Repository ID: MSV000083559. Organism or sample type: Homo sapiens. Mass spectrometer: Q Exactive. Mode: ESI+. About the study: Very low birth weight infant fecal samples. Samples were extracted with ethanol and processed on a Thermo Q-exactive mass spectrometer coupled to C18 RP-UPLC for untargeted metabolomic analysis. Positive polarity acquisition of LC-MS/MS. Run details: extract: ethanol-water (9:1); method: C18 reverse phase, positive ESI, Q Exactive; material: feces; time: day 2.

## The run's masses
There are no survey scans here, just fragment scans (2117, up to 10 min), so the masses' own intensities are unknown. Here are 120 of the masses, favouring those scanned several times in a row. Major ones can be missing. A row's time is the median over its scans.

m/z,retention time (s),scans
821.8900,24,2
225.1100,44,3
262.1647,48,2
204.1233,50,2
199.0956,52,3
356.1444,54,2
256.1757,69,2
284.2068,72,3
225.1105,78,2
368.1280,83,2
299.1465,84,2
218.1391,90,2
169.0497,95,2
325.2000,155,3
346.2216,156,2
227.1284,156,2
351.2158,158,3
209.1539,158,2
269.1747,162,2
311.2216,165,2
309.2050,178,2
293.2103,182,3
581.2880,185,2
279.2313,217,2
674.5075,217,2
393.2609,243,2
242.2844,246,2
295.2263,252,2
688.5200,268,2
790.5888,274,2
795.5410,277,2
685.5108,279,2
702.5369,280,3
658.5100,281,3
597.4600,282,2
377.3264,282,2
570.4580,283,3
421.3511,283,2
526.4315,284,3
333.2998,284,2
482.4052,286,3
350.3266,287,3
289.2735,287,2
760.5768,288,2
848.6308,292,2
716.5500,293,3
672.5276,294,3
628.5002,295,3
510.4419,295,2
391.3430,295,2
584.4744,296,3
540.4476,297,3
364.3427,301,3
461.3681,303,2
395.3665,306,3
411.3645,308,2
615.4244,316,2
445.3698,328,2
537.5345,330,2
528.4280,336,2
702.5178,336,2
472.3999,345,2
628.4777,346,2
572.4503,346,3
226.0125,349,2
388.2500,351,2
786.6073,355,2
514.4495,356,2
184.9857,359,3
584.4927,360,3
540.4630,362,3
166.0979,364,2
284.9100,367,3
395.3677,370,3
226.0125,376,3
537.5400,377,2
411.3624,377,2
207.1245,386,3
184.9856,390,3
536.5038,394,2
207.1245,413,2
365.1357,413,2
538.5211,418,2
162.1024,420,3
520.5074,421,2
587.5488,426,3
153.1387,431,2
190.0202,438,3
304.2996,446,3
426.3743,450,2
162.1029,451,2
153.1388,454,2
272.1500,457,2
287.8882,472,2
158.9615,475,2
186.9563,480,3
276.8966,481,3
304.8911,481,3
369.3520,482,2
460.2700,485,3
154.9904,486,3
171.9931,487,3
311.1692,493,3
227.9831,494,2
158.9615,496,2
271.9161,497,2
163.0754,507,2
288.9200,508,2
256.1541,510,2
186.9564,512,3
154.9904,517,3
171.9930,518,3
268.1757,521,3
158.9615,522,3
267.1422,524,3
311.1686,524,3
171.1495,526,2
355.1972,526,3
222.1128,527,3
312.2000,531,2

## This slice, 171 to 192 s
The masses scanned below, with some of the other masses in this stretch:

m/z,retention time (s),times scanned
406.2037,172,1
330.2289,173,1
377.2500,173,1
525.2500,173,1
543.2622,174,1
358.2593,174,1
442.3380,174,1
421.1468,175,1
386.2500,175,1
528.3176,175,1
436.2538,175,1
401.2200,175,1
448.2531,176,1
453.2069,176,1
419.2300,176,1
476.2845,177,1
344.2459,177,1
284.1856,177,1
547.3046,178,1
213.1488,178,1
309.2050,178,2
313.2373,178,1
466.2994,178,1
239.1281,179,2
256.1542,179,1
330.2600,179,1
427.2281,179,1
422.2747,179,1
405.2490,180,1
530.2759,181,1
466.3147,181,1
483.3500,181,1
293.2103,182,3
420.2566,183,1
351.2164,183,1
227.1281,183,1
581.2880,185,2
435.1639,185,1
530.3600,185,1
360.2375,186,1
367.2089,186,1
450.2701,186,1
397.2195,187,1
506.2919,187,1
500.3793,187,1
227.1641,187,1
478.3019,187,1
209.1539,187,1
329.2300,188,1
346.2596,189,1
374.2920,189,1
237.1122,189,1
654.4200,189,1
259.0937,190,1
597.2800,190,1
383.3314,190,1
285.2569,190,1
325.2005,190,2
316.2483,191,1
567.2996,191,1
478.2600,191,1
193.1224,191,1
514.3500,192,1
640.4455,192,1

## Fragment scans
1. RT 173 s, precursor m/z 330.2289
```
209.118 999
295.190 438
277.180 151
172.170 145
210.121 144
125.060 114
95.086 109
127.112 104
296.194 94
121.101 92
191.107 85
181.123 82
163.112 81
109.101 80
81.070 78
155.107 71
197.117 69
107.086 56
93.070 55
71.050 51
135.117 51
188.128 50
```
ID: C17H32NO5+; most likely C17H28O5 as [M+NH4]+. No structure assigned. Some main peaks are unassigned, so the spectrum may be mixed.

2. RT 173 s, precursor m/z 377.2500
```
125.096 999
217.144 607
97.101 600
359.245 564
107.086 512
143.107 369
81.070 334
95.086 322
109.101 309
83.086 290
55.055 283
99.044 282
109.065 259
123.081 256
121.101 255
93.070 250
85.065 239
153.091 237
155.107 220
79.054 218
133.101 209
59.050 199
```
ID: Best ion formula, uncertain: C19H37O7+.
Peaks: 359.245 = C19H35O6+ (loss of H2O); 217.144 = C11H21O4+; 155.107 = C9H15O2+; 153.091 = C9H13O2+; 143.107 = C8H15O2+; 133.101 = C10H13+; 125.096 = C8H13O+; 123.081 = C8H11O+; 121.101 = C9H13+; 109.101 = C8H13+; 109.065 = C7H9O+; 107.086 = C8H11+; 99.044 = C5H7O2+; 97.101 = C7H13+; 95.086 = C7H11+; 93.070 = C7H9+; 85.065 = C5H9O+; 83.086 = C6H11+; 81.070 = C6H9+; 79.054 = C6H7+; 59.050 = C3H7O+; 55.055 = C4H7+

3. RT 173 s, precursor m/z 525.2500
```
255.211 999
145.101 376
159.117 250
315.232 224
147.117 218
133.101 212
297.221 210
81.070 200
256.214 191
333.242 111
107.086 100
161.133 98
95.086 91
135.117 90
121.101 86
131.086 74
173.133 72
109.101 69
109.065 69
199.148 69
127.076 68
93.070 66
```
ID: Best ion formula, uncertain: C27H41O8S+.
Peaks: 333.242 = C21H33O3+; 315.232 = C21H31O2+; 297.221 = C21H29O+; 255.211 = C19H27+; 199.148 = C15H19+; 173.133 = C13H17+; 161.133 = C12H17+; 159.117 = C12H15+; 147.117 = C11H15+; 145.101 = C11H13+; 135.117 = C10H15+; 133.101 = C10H13+; 131.086 = C10H11+; 127.076 = C7H11O2+; 121.101 = C9H13+; 109.101 = C8H13+; 109.065 = C7H9O+; 107.086 = C8H11+; 95.086 = C7H11+; 93.070 = C7H9+; 81.070 = C6H9+

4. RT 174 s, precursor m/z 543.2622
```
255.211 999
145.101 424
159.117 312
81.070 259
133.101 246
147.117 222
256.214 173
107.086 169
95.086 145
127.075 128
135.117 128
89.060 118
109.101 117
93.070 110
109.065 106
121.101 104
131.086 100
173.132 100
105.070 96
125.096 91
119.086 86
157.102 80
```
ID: Best ion formula, uncertain: C27H43O9S+.
Peaks: 255.211 = C19H27+; 173.132 = C13H17+; 159.117 = C12H15+; 157.102 = C12H13+; 147.117 = C11H15+; 145.101 = C11H13+; 135.117 = C10H15+; 133.101 = C10H13+; 131.086 = C10H11+; 127.075 = C7H11O2+; 125.096 = C8H13O+; 121.101 = C9H13+; 119.086 = C9H11+; 109.101 = C8H13+; 109.065 = C7H9O+; 107.086 = C8H11+; 105.070 = C8H9+; 95.086 = C7H11+; 93.070 = C7H9+; 89.060 = C4H9O2+; 81.070 = C6H9+

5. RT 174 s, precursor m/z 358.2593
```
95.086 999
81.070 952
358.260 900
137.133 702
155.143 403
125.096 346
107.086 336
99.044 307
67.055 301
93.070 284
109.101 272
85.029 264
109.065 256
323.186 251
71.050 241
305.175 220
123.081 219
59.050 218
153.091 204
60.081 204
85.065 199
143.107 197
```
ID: C19H36NO5+; most likely C19H35NO5 as [M+H]+. No structure assigned.
Peaks: 358.260 = C19H36NO5+ (precursor); 155.143 = C10H19O+; 153.091 = C9H13O2+; 143.107 = C8H15O2+; 137.133 = C10H17+; 125.096 = C8H13O+; 123.081 = C8H11O+; 109.101 = C8H13+; 109.065 = C7H9O+; 107.086 = C8H11+; 99.044 = C5H7O2+; 95.086 = C7H11+; 93.070 = C7H9+; 85.065 = C5H9O+; 85.029 = C4H5O2+; 81.070 = C6H9+; 71.050 = C4H7O+; 67.055 = C5H7+; 60.081 = C3H10N+; 59.050 = C3H7O+
Structure candidates for C19H35NO5 [M+H]+, most likely first: CCCCCCC=CCC(O)CC(=O)OC(CCC(=O)[O-])[N+](C)(C)C (in silico), p=0.08; none of these, p=0.92

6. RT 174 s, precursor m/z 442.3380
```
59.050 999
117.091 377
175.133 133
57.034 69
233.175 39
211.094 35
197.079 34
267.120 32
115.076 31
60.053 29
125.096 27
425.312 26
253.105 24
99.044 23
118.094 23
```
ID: [M+NH4]+ of C21H44O8, probably PPG (7), CC(O)COC(C)COC(C)COC(C)COC(C)COC(C)COC(C)CO. Class: Organooxygen compounds.
Peaks: 175.133 = C9H19O3+; 117.091 = C6H13O2+; 59.050 = C3H7O+; 57.034 = C3H5O+
Structure candidates for C21H44O8 [M+NH4]+, most likely first: PPG (7), CC(O)COC(C)COC(C)COC(C)COC(C)COC(C)COC(C)CO, p=0.70; CC(O)COCC(C)OCC(C)OCC(C)OCC(C)OCC(C)OCC(C)O, p=0.05; none of these, p=0.25

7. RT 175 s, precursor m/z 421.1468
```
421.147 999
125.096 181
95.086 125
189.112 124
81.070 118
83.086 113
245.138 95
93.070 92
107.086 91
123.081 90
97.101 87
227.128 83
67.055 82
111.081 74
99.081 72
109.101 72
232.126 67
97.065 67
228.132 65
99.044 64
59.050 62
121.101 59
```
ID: Small ions: 121.101 C9H13+, 109.101 C8H13+, 107.086 C8H11+, 97.101 C7H13+, 95.086 C7H11+, 93.070 C7H9+, 83.086 C6H11+, 81.070 C6H9+, 67.055 C5H7+, 59.050 C3H7O+. Formula candidates: C21H25O9+ 0.14; C19H26NaO9+ 0.10.

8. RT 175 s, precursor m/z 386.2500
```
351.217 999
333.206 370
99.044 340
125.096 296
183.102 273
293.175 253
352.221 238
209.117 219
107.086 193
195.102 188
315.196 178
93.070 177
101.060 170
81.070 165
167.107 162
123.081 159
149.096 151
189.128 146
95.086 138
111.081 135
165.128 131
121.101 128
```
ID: Small ions: 121.101 C9H13+, 107.086 C8H11+, 95.086 C7H11+, 93.070 C7H9+, 81.070 C6H9+.

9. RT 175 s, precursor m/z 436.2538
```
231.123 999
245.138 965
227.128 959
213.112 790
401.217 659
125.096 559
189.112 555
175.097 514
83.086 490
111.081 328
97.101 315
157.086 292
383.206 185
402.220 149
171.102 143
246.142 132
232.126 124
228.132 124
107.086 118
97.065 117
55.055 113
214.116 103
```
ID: Best ion formula, uncertain: C20H38NO9+.
Peaks: 401.217 = C20H33O8+ (loss of H2O + NH3); 383.206 = C20H31O7+ (loss of 2 H2O + NH3); 245.138 = C12H21O5+; 231.123 = C11H19O5+; 227.128 = C12H19O4+; 213.112 = C11H17O4+; 189.112 = C9H17O4+; 175.097 = C8H15O4+; 171.102 = C9H15O3+; 157.086 = C8H13O3+; 125.096 = C8H13O+; 111.081 = C7H11O+; 107.086 = C8H11+; 97.101 = C7H13+; 97.065 = C6H9O+; 83.086 = C6H11+; 55.055 = C4H7+

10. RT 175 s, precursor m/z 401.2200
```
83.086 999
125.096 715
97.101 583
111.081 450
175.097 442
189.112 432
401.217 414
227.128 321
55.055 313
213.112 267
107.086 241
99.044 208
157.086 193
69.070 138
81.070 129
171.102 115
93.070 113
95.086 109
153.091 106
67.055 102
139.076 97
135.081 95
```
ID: Best ion formula, uncertain: C20H33O8+.
Peaks: 401.217 = C20H33O8+ (precursor); 227.128 = C12H19O4+; 213.112 = C11H17O4+; 189.112 = C9H17O4+; 175.097 = C8H15O4+; 171.102 = C9H15O3+; 157.086 = C8H13O3+; 153.091 = C9H13O2+; 139.076 = C8H11O2+; 135.081 = C9H11O+; 125.096 = C8H13O+; 111.081 = C7H11O+; 107.086 = C8H11+; 99.044 = C5H7O2+; 97.101 = C7H13+; 95.086 = C7H11+; 93.070 = C7H9+; 83.086 = C6H11+; 81.070 = C6H9+; 69.070 = C5H9+; 67.055 = C5H7+; 55.055 = C4H7+

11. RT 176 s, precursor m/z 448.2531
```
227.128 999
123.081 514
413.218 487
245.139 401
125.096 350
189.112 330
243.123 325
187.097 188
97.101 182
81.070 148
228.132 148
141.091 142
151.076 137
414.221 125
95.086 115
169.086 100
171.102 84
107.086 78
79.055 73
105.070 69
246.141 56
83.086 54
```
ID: Best ion formula, uncertain: C21H38NO9+.
Peaks: 413.218 = C21H33O8+ (loss of H2O + NH3); 245.139 = C12H21O5+; 243.123 = C12H19O5+; 227.128 = C12H19O4+; 189.112 = C9H17O4+; 187.097 = C9H15O4+; 171.102 = C9H15O3+; 169.086 = C9H13O3+; 151.076 = C9H11O2+; 141.091 = C8H13O2+; 125.096 = C8H13O+; 123.081 = C8H11O+; 107.086 = C8H11+; 105.070 = C8H9+; 97.101 = C7H13+; 95.086 = C7H11+; 83.086 = C6H11+; 81.070 = C6H9+; 79.055 = C6H7+

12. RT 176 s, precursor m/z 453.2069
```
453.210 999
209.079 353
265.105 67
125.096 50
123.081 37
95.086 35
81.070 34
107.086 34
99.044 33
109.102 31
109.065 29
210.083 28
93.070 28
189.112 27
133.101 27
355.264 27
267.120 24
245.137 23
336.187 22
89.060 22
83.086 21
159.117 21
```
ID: C21H34NaO9+; most likely C21H34O9 as [M+Na]+. No structure assigned.
Peaks: 453.210 = C21H34NaO9+ (precursor); 267.120 = C12H20NaO5+; 265.105 = C12H18NaO5+; 209.079 = C9H14NaO4+; 189.112 = C9H17O4+; 159.117 = C12H15+; 133.101 = C10H13+; 125.096 = C8H13O+; 123.081 = C8H11O+; 109.102 = C8H13+; 109.065 = C7H9O+; 107.086 = C8H11+; 99.044 = C5H7O2+; 95.086 = C7H11+; 93.070 = C7H9+; 89.060 = C4H9O2+; 83.086 = C6H11+; 81.070 = C6H9+

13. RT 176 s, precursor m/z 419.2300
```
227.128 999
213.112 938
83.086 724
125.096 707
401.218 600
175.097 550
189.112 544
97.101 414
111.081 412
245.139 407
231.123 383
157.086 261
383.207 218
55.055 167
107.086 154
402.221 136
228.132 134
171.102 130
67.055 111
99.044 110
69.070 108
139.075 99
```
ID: Best ion formula, uncertain: C20H35O9+.
Peaks: 401.218 = C20H33O8+ (loss of H2O); 383.207 = C20H31O7+ (loss of 2 H2O); 245.139 = C12H21O5+; 231.123 = C11H19O5+; 227.128 = C12H19O4+; 213.112 = C11H17O4+; 189.112 = C9H17O4+; 175.097 = C8H15O4+; 171.102 = C9H15O3+; 157.086 = C8H13O3+; 139.075 = C8H11O2+; 125.096 = C8H13O+; 111.081 = C7H11O+; 107.086 = C8H11+; 99.044 = C5H7O2+; 97.101 = C7H13+; 83.086 = C6H11+; 69.070 = C5H9+; 67.055 = C5H7+; 55.055 = C4H7+

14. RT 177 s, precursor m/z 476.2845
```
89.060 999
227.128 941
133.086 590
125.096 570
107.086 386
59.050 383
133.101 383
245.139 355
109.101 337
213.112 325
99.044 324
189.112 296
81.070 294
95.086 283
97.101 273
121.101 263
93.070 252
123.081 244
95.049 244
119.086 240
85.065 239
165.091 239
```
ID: C23H42NO9+; most likely C23H38O9 as [M+NH4]+. No structure assigned. A better scan would help confirm this.
Peaks: 245.139 = C12H21O5+; 227.128 = C12H19O4+; 213.112 = C11H17O4+; 189.112 = C9H17O4+; 165.091 = C10H13O2+; 133.101 = C10H13+; 133.086 = C6H13O3+; 125.096 = C8H13O+; 123.081 = C8H11O+; 121.101 = C9H13+; 119.086 = C9H11+; 109.101 = C8H13+; 107.086 = C8H11+; 99.044 = C5H7O2+; 97.101 = C7H13+; 95.086 = C7H11+; 95.049 = C6H7O+; 93.070 = C7H9+; 89.060 = C4H9O2+; 85.065 = C5H9O+; 81.070 = C6H9+; 59.050 = C3H7O+

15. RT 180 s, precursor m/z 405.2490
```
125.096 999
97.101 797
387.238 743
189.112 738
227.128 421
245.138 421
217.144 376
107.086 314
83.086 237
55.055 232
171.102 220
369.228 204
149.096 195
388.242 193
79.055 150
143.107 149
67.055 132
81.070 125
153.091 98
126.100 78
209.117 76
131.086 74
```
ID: Best ion formula, uncertain: C20H37O8+.
Peaks: 387.238 = C20H35O7+ (loss of H2O); 369.228 = C20H33O6+ (loss of 2 H2O); 245.138 = C12H21O5+; 227.128 = C12H19O4+; 217.144 = C11H21O4+; 209.117 = C12H17O3+; 189.112 = C9H17O4+; 171.102 = C9H15O3+; 153.091 = C9H13O2+; 149.096 = C10H13O+; 143.107 = C8H15O2+; 131.086 = C10H11+; 125.096 = C8H13O+; 107.086 = C8H11+; 97.101 = C7H13+; 83.086 = C6H11+; 81.070 = C6H9+; 79.055 = C6H7+; 67.055 = C5H7+; 55.055 = C4H7+

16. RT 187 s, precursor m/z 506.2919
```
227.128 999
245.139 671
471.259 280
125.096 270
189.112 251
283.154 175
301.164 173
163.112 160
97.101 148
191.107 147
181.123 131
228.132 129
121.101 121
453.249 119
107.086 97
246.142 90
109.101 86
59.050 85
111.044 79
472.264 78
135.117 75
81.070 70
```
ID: Best ion formula, uncertain: C24H44NO10+.
Peaks: 471.259 = C24H39O9+ (loss of H2O + NH3); 453.249 = C24H37O8+ (loss of 2 H2O + NH3); 301.164 = C15H25O6+; 283.154 = C15H23O5+; 245.139 = C12H21O5+; 227.128 = C12H19O4+; 191.107 = C12H15O2+; 189.112 = C9H17O4+; 181.123 = C11H17O2+; 163.112 = C11H15O+; 135.117 = C10H15+; 125.096 = C8H13O+; 121.101 = C9H13+; 111.044 = C6H7O2+; 109.101 = C8H13+; 107.086 = C8H11+; 97.101 = C7H13+; 81.070 = C6H9+; 59.050 = C3H7O+

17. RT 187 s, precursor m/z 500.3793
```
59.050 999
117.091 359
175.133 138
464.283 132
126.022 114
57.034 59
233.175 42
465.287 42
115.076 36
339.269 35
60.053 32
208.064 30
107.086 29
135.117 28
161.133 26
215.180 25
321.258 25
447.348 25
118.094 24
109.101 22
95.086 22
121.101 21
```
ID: Tentatively PPG (8), CC(O)COC(C)COC(C)COC(C)COC(C)COC(C)COC(C)COC(C)CO (C24H50O9, [M+NH4]+). Class: Organooxygen compounds.
Peaks: 233.175 = C12H25O4+; 175.133 = C9H19O3+; 117.091 = C6H13O2+; 59.050 = C3H7O+; 57.034 = C3H5O+
Structure candidates for C24H50O9 [M+NH4]+, most likely first: PPG (8), CC(O)COC(C)COC(C)COC(C)COC(C)COC(C)COC(C)COC(C)CO, p=0.69; CC(O)COC(C)COC(C)COC(C)COCC(C)OCC(C)OCC(C)OCC(C)O, p=0.06; none of these, p=0.25

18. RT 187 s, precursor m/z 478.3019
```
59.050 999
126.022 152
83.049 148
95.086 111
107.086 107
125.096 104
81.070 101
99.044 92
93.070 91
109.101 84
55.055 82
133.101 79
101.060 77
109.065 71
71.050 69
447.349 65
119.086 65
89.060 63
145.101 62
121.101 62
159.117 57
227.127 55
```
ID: Best ion formula, uncertain: C23H44NO9+. This ion alone may not settle the call.
Peaks: 227.127 = C12H19O4+; 159.117 = C12H15+; 145.101 = C11H13+; 133.101 = C10H13+; 125.096 = C8H13O+; 121.101 = C9H13+; 119.086 = C9H11+; 109.101 = C8H13+; 109.065 = C7H9O+; 107.086 = C8H11+; 101.060 = C5H9O2+; 99.044 = C5H7O2+; 95.086 = C7H11+; 93.070 = C7H9+; 89.060 = C4H9O2+; 83.049 = C5H7O+; 81.070 = C6H9+; 71.050 = C4H7O+; 59.050 = C3H7O+; 55.055 = C4H7+

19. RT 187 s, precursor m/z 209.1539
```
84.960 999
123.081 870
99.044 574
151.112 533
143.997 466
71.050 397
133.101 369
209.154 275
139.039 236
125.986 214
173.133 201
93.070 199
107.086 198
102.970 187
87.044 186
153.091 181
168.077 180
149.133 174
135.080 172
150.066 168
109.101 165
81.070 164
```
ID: C13H21O2+; most likely C13H20O2 as [M+H]+. No structure assigned.
Peaks: 209.154 = C13H21O2+ (precursor); 173.133 = C13H17+ (loss of 2 H2O); 153.091 = C9H13O2+ (loss of C4H8); 151.112 = C10H15O+ (loss of C3H6O); 149.133 = C11H17+ (loss of C2H4O2); 135.080 = C9H11O+ (loss of C4H10O); 133.101 = C10H13+ (loss of C3H8O2); 123.081 = C8H11O+ (loss of C5H10O); 109.101 = C8H13+; 107.086 = C8H11+; 99.044 = C5H7O2+; 93.070 = C7H9+; 87.044 = C4H7O2+; 81.070 = C6H9+; 71.050 = C4H7O+
Structure candidates for C13H20O2 [M+H]+, most likely first: CC(=O)C=CC12OC1(C)CCCC2(C)C, p=0.07; CC(=O)C=CC1C(C)=CC(O)CC1(C)C, p=0.06; none of these, p=0.87

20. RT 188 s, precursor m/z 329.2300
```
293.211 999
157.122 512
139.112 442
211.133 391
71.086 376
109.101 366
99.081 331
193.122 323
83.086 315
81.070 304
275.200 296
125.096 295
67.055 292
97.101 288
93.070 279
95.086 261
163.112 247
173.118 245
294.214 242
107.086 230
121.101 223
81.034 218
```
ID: C18H33O5+; most likely C18H32O5 as [M+H]+. No structure assigned.
Peaks: 293.211 = C18H29O3+ (loss of 2 H2O); 275.200 = C18H27O2+ (loss of 3 H2O); 211.133 = C12H19O3+; 173.118 = C9H17O3+; 163.112 = C11H15O+; 157.122 = C9H17O2+; 139.112 = C9H15O+; 125.096 = C8H13O+; 121.101 = C9H13+; 109.101 = C8H13+; 107.086 = C8H11+; 99.081 = C6H11O+; 97.101 = C7H13+; 95.086 = C7H11+; 93.070 = C7H9+; 83.086 = C6H11+; 81.070 = C6H9+; 81.034 = C5H5O+; 71.086 = C5H11+; 67.055 = C5H7+

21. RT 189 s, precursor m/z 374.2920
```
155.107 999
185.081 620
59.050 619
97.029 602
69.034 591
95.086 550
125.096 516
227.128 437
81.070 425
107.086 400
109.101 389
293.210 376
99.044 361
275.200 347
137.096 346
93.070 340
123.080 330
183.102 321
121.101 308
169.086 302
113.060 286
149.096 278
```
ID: Best ion formula, uncertain: C20H40NO5+.
Peaks: 293.210 = C18H29O3+; 275.200 = C18H27O2+; 185.081 = C9H13O4+; 183.102 = C10H15O3+; 169.086 = C9H13O3+; 155.107 = C9H15O2+; 149.096 = C10H13O+; 137.096 = C9H13O+; 125.096 = C8H13O+; 123.080 = C8H11O+; 121.101 = C9H13+; 113.060 = C6H9O2+; 109.101 = C8H13+; 107.086 = C8H11+; 99.044 = C5H7O2+; 97.029 = C5H5O2+; 95.086 = C7H11+; 93.070 = C7H9+; 81.070 = C6H9+; 69.034 = C4H5O+; 59.050 = C3H7O+

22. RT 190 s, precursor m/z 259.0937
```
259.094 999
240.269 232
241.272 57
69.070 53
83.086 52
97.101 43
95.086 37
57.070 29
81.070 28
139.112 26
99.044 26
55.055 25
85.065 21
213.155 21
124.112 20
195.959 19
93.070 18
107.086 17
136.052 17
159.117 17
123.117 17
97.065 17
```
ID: C13H16NaO4+; most likely C13H16O4 as [M+Na]+. No structure assigned.
Peaks: 259.094 = C13H16NaO4+ (precursor); 139.112 = C9H15O+; 123.117 = C9H15+; 107.086 = C8H11+; 99.044 = C5H7O2+; 97.101 = C7H13+; 97.065 = C6H9O+; 95.086 = C7H11+; 93.070 = C7H9+; 85.065 = C5H9O+; 83.086 = C6H11+; 81.070 = C6H9+; 69.070 = C5H9+; 57.070 = C4H9+; 55.055 = C4H7+

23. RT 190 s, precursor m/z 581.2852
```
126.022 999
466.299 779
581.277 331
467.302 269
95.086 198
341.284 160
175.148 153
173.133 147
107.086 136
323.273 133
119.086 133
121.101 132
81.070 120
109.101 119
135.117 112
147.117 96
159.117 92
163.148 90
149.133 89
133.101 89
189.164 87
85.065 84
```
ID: Small ions: 173.133 C13H17+, 163.148 C12H19+, 159.117 C12H15+, 149.133 C11H17+, 147.117 C11H15+, 135.117 C10H15+, 133.101 C10H13+, 121.101 C9H13+, 119.086 C9H11+, 109.101 C8H13+, 107.086 C8H11+, 95.086 C7H11+, 81.070 C6H9+.

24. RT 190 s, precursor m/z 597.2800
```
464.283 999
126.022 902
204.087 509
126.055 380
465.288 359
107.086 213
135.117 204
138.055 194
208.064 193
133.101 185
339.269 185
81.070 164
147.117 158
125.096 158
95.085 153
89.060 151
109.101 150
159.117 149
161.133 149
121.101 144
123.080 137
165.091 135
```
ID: Small ions: 161.133 C12H17+, 159.117 C12H15+, 147.117 C11H15+, 135.117 C10H15+, 133.101 C10H13+, 121.101 C9H13+, 109.101 C8H13+, 107.086 C8H11+, 95.085 C7H11+, 89.060 C4H9O2+, 81.070 C6H9+.

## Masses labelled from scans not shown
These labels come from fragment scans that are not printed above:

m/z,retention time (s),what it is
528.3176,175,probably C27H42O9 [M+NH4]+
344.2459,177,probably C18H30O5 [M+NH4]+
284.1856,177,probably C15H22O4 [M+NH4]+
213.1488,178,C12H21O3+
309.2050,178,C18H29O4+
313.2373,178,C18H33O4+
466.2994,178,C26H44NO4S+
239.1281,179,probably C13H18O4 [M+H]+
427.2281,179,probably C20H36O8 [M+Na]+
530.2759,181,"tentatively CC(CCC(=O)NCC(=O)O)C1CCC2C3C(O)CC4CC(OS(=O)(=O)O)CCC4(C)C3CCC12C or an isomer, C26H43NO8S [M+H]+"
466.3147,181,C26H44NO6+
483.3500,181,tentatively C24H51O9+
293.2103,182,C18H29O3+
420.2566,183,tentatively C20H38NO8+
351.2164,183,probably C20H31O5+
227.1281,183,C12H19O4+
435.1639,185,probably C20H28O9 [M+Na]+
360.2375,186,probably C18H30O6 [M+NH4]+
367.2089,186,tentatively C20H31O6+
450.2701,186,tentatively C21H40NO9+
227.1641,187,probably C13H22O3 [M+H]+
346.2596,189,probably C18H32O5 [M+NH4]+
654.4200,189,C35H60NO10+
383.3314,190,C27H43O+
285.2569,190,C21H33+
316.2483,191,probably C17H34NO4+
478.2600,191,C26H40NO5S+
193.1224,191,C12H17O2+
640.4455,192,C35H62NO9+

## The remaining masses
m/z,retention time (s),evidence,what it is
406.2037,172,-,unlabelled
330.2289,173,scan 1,probably C17H28O5 [M+NH4]+ (the spectrum may be mixed)
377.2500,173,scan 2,tentatively C19H37O7+
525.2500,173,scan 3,tentatively C27H41O8S+
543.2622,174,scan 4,tentatively C27H43O9S+
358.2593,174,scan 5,probably C19H35NO5 [M+H]+
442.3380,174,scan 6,"likely PPG (7), C21H44O8 [M+NH4]+, usually a lab contaminant"
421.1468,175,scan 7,unlabelled
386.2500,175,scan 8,unlabelled
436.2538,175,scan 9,tentatively C20H38NO9+
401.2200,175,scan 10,tentatively C20H33O8+
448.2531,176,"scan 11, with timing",probably [M+NH4]+ of the molecule that gives 453.2069 (C21H34O9)
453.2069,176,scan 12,probably C21H34O9 [M+Na]+
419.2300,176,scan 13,tentatively C20H35O9+
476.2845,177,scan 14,probably C23H38O9 [M+NH4]+
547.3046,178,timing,probably [M+NH4]+ of the molecule that gives 530.2759 (C26H43NO8S)
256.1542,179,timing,probably [M+NH4]+ of the molecule that gives 239.1281 (C13H18O4)
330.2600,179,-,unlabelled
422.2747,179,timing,probably [M+NH4]+ of the molecule that gives 427.2281 (C20H36O8)
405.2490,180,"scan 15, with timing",probably [M+H]+ of the molecule that gives 427.2281 (C20H36O8)
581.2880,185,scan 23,unlabelled
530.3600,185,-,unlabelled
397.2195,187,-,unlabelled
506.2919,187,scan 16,tentatively C24H44NO10+
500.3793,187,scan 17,"tentatively PPG (8), C24H50O9 [M+NH4]+, usually a lab contaminant"
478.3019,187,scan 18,tentatively C23H44NO9+
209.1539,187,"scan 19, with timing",probably [M+H-H2O]+ of the molecule that gives 227.1641 (C13H22O3)
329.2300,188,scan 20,probably C18H32O5 [M+H]+
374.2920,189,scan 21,tentatively C20H40NO5+
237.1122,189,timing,probably [M+H]+ of the molecule that gives 259.0937 (C13H16O4)
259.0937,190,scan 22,probably C13H16O4 [M+Na]+
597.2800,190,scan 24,unlabelled
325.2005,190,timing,probably [M+H-H2O]+ of the molecule that gives 360.2375 (C18H30O6)
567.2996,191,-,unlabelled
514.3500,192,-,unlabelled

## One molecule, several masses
- At 176 s, 2 masses probably come from one molecule, C21H34O9: 453.2069 [M+Na]+ and 448.2531 [M+NH4]+.
- At 179 s, 2 masses probably come from one molecule, C13H18O4: 239.1281 [M+H]+ and 256.1542 [M+NH4]+.
- At 179 s, 3 masses probably come from one molecule, C20H36O8: 427.2281 [M+Na]+, 405.2490 [M+H]+ and 422.2747 [M+NH4]+.
- At 181 s, 2 masses probably come from one molecule, tentatively CC(CCC(=O)NCC(=O)O)C1CCC2C3C(O)CC4CC(OS(=O)(=O)O)CCC4(C)C3CCC12C or an isomer (C26H43NO8S): 530.2759 [M+H]+ and 547.3046 [M+NH4]+.
- At 186 s, 2 masses probably come from one molecule, C18H30O6: 360.2375 [M+NH4]+ and 325.2005 [M+H-H2O]+.
- At 187 s, 2 masses probably come from one molecule, C13H22O3: 227.1641 [M+H]+ and 209.1539 [M+H-H2O]+.
- At 190 s, 2 masses probably come from one molecule, C13H16O4: 259.0937 [M+Na]+ and 237.1122 [M+H]+.